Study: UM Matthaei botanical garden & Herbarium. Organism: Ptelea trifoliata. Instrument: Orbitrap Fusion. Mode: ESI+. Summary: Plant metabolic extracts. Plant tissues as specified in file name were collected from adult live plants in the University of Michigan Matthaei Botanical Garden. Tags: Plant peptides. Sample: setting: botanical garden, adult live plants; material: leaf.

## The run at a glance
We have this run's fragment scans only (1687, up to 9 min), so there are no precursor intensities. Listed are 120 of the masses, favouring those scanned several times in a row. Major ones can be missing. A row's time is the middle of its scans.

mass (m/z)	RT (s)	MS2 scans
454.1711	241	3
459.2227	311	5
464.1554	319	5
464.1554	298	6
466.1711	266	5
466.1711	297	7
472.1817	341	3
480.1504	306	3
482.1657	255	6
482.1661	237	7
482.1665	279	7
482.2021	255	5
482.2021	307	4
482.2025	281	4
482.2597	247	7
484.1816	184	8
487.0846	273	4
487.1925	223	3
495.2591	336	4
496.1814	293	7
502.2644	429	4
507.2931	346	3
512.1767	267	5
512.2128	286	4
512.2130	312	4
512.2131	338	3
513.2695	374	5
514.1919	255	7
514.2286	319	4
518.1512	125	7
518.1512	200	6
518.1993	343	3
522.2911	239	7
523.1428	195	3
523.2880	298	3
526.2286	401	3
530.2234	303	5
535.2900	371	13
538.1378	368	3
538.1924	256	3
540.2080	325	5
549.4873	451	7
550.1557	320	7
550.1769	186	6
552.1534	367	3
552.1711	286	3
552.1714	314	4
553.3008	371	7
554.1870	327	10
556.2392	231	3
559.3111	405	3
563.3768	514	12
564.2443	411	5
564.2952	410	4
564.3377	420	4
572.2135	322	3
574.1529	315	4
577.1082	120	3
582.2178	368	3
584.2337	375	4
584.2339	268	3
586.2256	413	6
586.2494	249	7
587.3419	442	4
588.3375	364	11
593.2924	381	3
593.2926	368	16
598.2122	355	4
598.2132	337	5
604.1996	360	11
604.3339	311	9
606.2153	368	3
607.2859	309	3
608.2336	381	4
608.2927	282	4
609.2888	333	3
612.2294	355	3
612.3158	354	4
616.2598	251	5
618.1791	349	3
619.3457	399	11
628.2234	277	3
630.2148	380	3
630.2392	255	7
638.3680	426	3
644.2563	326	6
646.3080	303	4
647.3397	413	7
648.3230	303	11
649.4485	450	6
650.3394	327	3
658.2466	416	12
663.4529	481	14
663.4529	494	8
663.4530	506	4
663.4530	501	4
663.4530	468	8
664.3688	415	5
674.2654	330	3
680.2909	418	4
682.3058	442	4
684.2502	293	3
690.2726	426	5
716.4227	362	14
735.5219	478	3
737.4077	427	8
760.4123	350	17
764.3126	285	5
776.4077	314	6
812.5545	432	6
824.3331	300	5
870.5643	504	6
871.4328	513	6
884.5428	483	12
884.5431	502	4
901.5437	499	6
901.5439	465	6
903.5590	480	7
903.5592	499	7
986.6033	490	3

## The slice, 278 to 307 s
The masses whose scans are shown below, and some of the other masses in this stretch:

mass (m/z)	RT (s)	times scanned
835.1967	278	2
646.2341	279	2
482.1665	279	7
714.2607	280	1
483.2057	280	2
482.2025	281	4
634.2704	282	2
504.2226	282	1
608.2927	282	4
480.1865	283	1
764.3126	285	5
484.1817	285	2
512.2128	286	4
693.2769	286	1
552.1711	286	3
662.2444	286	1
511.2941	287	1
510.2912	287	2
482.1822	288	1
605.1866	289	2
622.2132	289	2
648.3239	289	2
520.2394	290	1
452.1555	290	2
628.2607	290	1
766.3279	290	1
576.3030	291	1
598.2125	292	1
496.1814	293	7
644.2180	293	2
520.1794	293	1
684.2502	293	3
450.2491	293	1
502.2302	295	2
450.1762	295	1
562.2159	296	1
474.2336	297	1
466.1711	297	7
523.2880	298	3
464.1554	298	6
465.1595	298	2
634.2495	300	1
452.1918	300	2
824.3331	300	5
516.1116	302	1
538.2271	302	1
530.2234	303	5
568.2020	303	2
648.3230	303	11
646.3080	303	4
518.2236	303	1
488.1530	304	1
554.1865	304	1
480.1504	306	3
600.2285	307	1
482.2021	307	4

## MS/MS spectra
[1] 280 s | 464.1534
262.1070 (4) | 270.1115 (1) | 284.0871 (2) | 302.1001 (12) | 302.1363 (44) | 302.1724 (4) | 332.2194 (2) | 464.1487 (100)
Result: Losses from the precursor: C6H10O5 to 302.1001. Ranked ion formulas (unconfirmed): C20H27NNaO10+ 0.26. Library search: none.

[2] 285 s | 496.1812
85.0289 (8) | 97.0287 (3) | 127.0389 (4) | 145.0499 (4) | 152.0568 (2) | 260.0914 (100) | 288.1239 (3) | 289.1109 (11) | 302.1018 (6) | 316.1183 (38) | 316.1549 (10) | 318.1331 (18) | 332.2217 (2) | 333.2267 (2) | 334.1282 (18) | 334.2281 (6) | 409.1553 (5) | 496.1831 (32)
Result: Best ion formula, uncertain: C23H30NO11+.
Annotated peaks:
496.1831 C23H30NO11+ precursor
334.1282 C17H20NO6+
318.1331 C17H20NO5+
316.1549 C18H22NO4+
316.1183 C17H18NO5+
302.1018 C16H16NO5+
260.0914 C14H14NO4+
127.0389 C6H7O3+
85.0289 C4H5O2+

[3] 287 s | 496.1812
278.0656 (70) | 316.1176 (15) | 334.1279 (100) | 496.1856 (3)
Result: Ion C23H30NO11+, likely [M+H]+ of C23H29NO11; structure open.
Annotated peaks:
496.1856 C23H30NO11+ precursor
334.1279 C17H20NO6+
316.1176 C17H18NO5+
278.0656 C13H12NO6+

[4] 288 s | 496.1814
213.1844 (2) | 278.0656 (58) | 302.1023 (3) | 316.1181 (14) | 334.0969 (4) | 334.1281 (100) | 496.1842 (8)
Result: Best ion formula, uncertain: C23H30NO11+.
Annotated peaks:
496.1842 C23H30NO11+ precursor
334.1281 C17H20NO6+
316.1181 C17H18NO5+
278.0656 C13H12NO6+

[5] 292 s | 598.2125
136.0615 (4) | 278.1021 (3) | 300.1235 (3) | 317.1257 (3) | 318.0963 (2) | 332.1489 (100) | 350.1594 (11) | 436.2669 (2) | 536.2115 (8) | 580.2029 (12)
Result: Formula only (level 4): ion C27H36NO14+; adduct uncertain.
Annotated peaks:
580.2029 C27H34NO13+ (loss of H2O)
536.2115 C26H34NO11+ (loss of CH2O3)
350.1594 C18H24NO6+
332.1489 C18H22NO5+

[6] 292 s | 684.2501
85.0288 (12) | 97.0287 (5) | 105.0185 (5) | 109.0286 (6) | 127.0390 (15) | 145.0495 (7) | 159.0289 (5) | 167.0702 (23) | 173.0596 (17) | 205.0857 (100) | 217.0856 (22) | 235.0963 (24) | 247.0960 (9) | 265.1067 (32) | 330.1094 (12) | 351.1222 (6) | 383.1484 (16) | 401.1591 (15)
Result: Ion C31H42NO16+, likely [M+NH4]+ of C31H38O16; structure open. Class: Lignan glycosides.
Annotated peaks:
401.1591 C22H25O7+
383.1484 C22H23O6+
351.1222 C21H19O5+
330.1094 C18H18O6+•
265.1067 C14H17O5+
247.0960 C14H15O4+
235.0963 C13H15O4+
217.0856 C13H13O3+
205.0857 C12H13O3+
173.0596 C11H9O2+
167.0702 C9H11O3+
159.0289 C6H7O5+
145.0495 C6H9O4+
127.0390 C6H7O3+
109.0286 C6H5O2+
105.0185 C3H5O4+
97.0287 C5H5O2+
85.0288 C4H5O2+
Possible structures for C31H38O16 [M+NH4]+ (probability):
COc1cc(C2OCC3C(c4cc(OC)c(OC5OC(COC(=O)CC(=O)O)C(O)C(O)C5O)c(OC)c4)OCC23)cc(OC)c1O (in silico): 0.22
not listed: 0.78

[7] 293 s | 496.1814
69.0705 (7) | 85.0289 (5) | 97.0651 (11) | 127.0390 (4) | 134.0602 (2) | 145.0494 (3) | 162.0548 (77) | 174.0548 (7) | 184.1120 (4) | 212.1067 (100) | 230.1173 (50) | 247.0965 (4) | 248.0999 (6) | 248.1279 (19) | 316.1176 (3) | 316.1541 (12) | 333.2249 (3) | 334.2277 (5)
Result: Ion C23H30NO11+, likely [M+H]+ of C23H29NO11; structure open.
Annotated peaks:
316.1541 C18H22NO4+
248.1279 C14H18NO3+
230.1173 C14H16NO2+
212.1067 C14H14NO+
174.0548 C10H8NO2+
162.0548 C9H8NO2+
127.0390 C6H7O3+
97.0651 C6H9O+
85.0289 C4H5O2+
69.0705 C5H9+

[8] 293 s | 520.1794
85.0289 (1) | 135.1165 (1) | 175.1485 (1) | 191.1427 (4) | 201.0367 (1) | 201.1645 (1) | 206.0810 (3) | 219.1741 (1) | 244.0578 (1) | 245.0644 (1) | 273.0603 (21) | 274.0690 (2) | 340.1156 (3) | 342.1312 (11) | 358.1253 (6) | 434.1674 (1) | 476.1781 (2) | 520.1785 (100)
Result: Ion C23H31NNaO11+, likely [M+Na]+ of C23H31NO11; structure open. This ion alone may not settle the call.
Annotated peaks:
520.1785 C23H31NNaO11+ precursor
358.1253 C17H21NNaO6+
342.1312 C17H21NNaO5+
340.1156 C17H19NNaO5+
274.0690 C12H13NNaO5+
273.0603 C11H13O8+
245.0644 C8H14NaO7+
244.0578 C11H11NNaO4+
206.0810 C11H12NO3+
191.1427 C13H19O+
175.1485 C13H19+

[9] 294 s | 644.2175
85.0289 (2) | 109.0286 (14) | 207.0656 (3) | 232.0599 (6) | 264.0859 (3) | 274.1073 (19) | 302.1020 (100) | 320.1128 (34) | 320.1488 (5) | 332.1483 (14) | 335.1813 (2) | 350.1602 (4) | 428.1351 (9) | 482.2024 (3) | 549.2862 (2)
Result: Composition C28H38NO16+; not identified further. A better scan would help confirm this.
Annotated peaks:
332.1483 C18H22NO5+
320.1488 C17H22NO5+
320.1128 C16H18NO6+
302.1020 C16H16NO5+
274.1073 C15H16NO4+
232.0599 C12H10NO4+
109.0286 C6H5O2+

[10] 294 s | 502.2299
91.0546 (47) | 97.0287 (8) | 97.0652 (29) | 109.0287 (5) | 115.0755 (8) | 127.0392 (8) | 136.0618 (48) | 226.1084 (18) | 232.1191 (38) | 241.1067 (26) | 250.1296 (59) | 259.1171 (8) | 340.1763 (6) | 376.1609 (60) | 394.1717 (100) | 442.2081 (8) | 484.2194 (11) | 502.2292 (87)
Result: Losses from the precursor: H2O to 484.2194. Ranked ion formulas (unconfirmed): C23H36NO11+ 0.79. Under C23H36NO11+: assigned product ions: 484.2194 C23H34NO10+, 442.2081 C21H32NO9+, 394.1717 C16H28NO10+, 376.1609 C16H26NO9+, 340.1763 C17H26NO6+, 259.1171 C12H19O6+, 250.1296 C10H20NO6+, 241.1067 C12H17O5+, 232.1191 C10H18NO5+, 226.1084 C11H16NO4+, 127.0392 C6H7O3+, 115.0755 C6H11O2+, 109.0287 C6H5O2+, 97.0652 C6H9O+, 97.0287 C5H5O2+, 91.0546 C7H7+. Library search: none.

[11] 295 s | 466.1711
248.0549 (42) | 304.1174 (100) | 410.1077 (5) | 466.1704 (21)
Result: Best ion formula, uncertain: C22H28NO10+.
Annotated peaks:
466.1704 C22H28NO10+ precursor
410.1077 C18H20NO10+ (loss of C4H8)
304.1174 C16H18NO5+
248.0549 C12H10NO5+

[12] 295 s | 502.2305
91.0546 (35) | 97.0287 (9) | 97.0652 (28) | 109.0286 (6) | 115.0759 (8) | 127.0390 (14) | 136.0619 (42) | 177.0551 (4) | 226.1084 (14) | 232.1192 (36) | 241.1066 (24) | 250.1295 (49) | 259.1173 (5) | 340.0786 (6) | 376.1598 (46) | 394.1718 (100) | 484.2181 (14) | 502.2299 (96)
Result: Ranked ion formulas (unconfirmed): C23H36NO11+ 0.63. Under C23H36NO11+: peaks explained: 484.2181 C23H34NO10+, 394.1718 C16H28NO10+, 376.1598 C16H26NO9+, 259.1173 C12H19O6+, 250.1295 C10H20NO6+, 241.1066 C12H17O5+, 232.1192 C10H18NO5+, 226.1084 C11H16NO4+, 177.0551 C10H9O3+, 127.0390 C6H7O3+, 115.0759 C6H11O2+, 109.0286 C6H5O2+, 97.0652 C6H9O+, 97.0287 C5H5O2+, 91.0546 C7H7+. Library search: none.

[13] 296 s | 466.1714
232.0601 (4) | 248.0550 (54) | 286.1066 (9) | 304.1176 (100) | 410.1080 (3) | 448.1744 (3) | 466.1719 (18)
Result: Best ion formula, uncertain: C22H28NO10+.
Annotated peaks:
466.1719 C22H28NO10+ precursor
304.1176 C16H18NO5+
286.1066 C16H16NO4+
248.0550 C12H10NO5+
232.0601 C12H10NO4+

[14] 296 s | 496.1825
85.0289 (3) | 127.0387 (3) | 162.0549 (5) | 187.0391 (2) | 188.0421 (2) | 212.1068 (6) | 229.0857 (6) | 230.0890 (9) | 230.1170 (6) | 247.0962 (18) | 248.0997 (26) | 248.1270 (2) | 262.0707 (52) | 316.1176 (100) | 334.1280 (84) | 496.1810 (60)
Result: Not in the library, but it fragments like Columbianetin glucopyranoside (CC(C)(OC1OC(CO)C(O)C(O)C1O)C1Cc2c(ccc3ccc(=O)oc23)O1) offset by +87.0320 = +C3H5NO2. Formula C23H29NO11, [M+H]+. The scaffold is a hypothesis.
Annotated peaks:
496.1810 C23H30NO11+ precursor
334.1280 C17H20NO6+
316.1176 C17H18NO5+
262.0707 C13H12NO5+
247.0962 C14H15O4+
229.0857 C14H13O3+
187.0391 C11H7O3+
85.0289 C4H5O2+

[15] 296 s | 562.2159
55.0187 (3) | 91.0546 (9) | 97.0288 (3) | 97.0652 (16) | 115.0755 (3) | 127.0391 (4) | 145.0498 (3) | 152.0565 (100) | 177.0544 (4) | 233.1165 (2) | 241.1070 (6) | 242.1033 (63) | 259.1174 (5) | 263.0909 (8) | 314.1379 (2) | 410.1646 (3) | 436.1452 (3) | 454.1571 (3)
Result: Small ions: 97.0652 C6H9O+, 91.0546 C7H7+. No confident formula. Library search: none.

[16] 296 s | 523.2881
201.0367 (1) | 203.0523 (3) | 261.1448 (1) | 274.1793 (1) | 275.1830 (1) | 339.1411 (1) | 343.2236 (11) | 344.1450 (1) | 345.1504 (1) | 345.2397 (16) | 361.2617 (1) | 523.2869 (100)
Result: Ion C26H44NaO9+, likely [M+Na]+ of C26H44O9; structure open.
Annotated peaks:
523.2869 C26H44NaO9+ precursor
345.2397 C20H34NaO3+
343.2236 C20H32NaO3+
339.1411 C15H24NaO7+
203.0523 C6H12NaO6+
201.0367 C6H10NaO6+

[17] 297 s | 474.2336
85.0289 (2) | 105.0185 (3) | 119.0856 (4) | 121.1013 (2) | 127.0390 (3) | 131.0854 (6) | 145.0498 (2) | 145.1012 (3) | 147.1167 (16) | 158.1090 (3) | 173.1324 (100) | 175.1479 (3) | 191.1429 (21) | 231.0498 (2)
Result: Ion C22H36NO10+, likely [M+NH4]+ of C22H32O10; structure open.
Annotated peaks:
191.1429 C13H19O+
173.1324 C13H17+
147.1167 C11H15+
131.0854 C10H11+

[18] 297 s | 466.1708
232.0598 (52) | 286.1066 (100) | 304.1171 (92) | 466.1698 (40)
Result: Ion C22H28NO10+, likely [M+H]+ of C22H27NO10; structure open.
Annotated peaks:
466.1698 C22H28NO10+ precursor
304.1171 C16H18NO5+
286.1066 C16H16NO4+
232.0598 C12H10NO4+
Possible structures for C22H27NO10 [M+H]+ (probability):
C=C(C)C(Cc1c(O)nc2c3c(ccc2c1OC)OCO3)OC1OC(CO)C(O)C(O)C1O (in silico): 0.13
not listed: 0.87

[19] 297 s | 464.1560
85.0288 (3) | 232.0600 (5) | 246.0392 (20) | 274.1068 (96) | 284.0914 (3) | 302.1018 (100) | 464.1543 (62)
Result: Best ion formula, uncertain: C22H26NO10+.
Annotated peaks:
464.1543 C22H26NO10+ precursor
302.1018 C16H16NO5+
274.1068 C15H16NO4+
246.0392 C12H8NO5+
232.0600 C12H10NO4+

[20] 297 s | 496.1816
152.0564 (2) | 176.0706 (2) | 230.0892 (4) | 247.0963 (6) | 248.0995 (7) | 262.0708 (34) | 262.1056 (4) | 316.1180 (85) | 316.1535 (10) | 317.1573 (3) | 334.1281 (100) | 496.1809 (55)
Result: Ion C23H30NO11+, likely [M+H]+ of C23H29NO11; structure open.
Annotated peaks:
496.1809 C23H30NO11+ precursor
334.1281 C17H20NO6+
316.1535 C18H22NO4+
316.1180 C17H18NO5+
262.0708 C13H12NO5+
247.0963 C14H15O4+

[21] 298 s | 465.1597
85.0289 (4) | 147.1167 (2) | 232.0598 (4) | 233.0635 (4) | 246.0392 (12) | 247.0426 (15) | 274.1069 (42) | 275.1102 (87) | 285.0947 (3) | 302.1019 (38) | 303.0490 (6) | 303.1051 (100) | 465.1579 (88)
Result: Ranked ion formulas (unconfirmed): C24H25N4O4S+ 0.11. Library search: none.

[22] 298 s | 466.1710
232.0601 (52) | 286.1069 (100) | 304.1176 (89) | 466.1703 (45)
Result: Composition C22H28NO10+; not identified further. Class: Quinolines and derivatives.
Annotated peaks:
466.1703 C22H28NO10+ precursor
304.1176 C16H18NO5+
286.1069 C16H16NO4+
232.0601 C12H10NO4+

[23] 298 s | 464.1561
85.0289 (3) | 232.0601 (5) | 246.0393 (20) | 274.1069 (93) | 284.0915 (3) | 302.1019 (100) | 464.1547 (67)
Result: Best ion formula, uncertain: C22H26NO10+.
Annotated peaks:
464.1547 C22H26NO10+ precursor
302.1019 C16H16NO5+
274.1069 C15H16NO4+
246.0393 C12H8NO5+
232.0601 C12H10NO4+

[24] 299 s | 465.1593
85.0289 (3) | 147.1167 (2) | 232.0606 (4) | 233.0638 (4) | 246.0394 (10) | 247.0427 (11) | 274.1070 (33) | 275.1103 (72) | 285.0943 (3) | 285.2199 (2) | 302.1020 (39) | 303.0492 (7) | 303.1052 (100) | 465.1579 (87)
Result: Losses from the precursor: C6H10O5 to 303.1052. Ranked ion formulas (unconfirmed): C24H25N4O4S+ 0.32. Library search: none.

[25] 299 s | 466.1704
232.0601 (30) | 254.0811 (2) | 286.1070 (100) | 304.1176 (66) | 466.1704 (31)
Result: Composition C22H28NO10+; not identified further.
Annotated peaks:
466.1704 C22H28NO10+ precursor
304.1176 C16H18NO5+
286.1070 C16H16NO4+
232.0601 C12H10NO4+

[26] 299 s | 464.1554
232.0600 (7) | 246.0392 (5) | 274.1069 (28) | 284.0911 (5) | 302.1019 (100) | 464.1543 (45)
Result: Best ion formula, uncertain: C22H26NO10+.
Annotated peaks:
464.1543 C22H26NO10+ precursor
302.1019 C16H16NO5+
284.0911 C16H14NO4+
274.1069 C15H16NO4+
246.0392 C12H8NO5+
232.0600 C12H10NO4+

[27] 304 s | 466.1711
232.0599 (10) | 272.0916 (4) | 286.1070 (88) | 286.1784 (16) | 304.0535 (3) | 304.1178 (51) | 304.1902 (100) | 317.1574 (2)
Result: Composition C22H28NO10+; not identified further.
Annotated peaks:
304.1902 C18H26NO3+
304.1178 C16H18NO5+
286.1070 C16H16NO4+
232.0599 C12H10NO4+

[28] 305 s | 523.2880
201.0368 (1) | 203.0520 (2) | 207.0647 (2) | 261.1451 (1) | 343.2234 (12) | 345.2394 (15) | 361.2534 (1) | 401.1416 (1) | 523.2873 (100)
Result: Ion C26H44NaO9+, likely [M+Na]+ of C26H44O9; structure open.
Annotated peaks:
523.2873 C26H44NaO9+ precursor
345.2394 C20H34NaO3+
343.2234 C20H32NaO3+
207.0647 C11H11O4+
203.0520 C6H12NaO6+
201.0368 C6H10NaO6+

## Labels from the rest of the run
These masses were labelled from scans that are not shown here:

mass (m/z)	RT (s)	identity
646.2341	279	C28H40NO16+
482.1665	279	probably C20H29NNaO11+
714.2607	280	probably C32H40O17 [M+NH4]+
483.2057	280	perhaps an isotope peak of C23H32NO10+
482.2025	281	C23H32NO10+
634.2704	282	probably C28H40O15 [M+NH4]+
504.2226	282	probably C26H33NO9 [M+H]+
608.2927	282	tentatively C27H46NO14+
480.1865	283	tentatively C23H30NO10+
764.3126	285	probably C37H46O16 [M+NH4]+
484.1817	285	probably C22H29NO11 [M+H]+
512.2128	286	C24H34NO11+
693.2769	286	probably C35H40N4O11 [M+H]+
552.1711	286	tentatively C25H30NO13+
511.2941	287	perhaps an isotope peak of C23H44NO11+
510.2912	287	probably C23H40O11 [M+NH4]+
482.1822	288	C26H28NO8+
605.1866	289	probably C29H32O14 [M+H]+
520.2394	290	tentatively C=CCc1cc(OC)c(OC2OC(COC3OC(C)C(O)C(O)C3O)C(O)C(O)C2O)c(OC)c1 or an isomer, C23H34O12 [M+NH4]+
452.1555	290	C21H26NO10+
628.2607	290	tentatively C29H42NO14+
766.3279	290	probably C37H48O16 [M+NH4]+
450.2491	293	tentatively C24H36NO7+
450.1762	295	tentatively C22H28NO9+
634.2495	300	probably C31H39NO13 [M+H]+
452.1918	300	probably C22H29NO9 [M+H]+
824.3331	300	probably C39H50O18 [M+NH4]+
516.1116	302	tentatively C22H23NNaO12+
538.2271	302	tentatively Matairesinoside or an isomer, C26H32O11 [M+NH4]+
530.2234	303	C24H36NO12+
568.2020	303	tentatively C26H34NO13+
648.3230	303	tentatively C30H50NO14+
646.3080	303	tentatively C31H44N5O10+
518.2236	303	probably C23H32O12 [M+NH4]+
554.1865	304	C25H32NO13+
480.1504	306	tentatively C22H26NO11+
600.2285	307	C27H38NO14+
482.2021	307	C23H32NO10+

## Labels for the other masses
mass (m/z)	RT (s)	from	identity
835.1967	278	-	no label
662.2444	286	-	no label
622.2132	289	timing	probably [M+NH4]+ of the molecule that gives 605.1866 (C29H32O14)
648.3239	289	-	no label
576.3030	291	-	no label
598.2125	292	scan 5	C27H36NO14+
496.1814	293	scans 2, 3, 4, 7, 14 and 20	probably C23H29NO11 [M+H]+
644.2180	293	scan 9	probably C28H38NO16+
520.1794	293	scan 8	probably C23H31NO11 [M+Na]+
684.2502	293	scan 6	probably C31H38O16 [M+NH4]+
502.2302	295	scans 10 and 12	no label
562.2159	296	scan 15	no label
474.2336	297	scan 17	probably C22H32O10 [M+NH4]+
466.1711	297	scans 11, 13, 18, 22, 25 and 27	probably C22H27NO10 [M+H]+
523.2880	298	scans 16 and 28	probably C26H44O9 [M+Na]+
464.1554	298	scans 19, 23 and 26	tentatively C22H26NO10+
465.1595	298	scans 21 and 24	no label
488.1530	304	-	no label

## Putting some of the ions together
- At 289 s, 2 masses probably come from one molecule, C29H32O14: 605.1866 [M+H]+ and 622.2132 [M+NH4]+.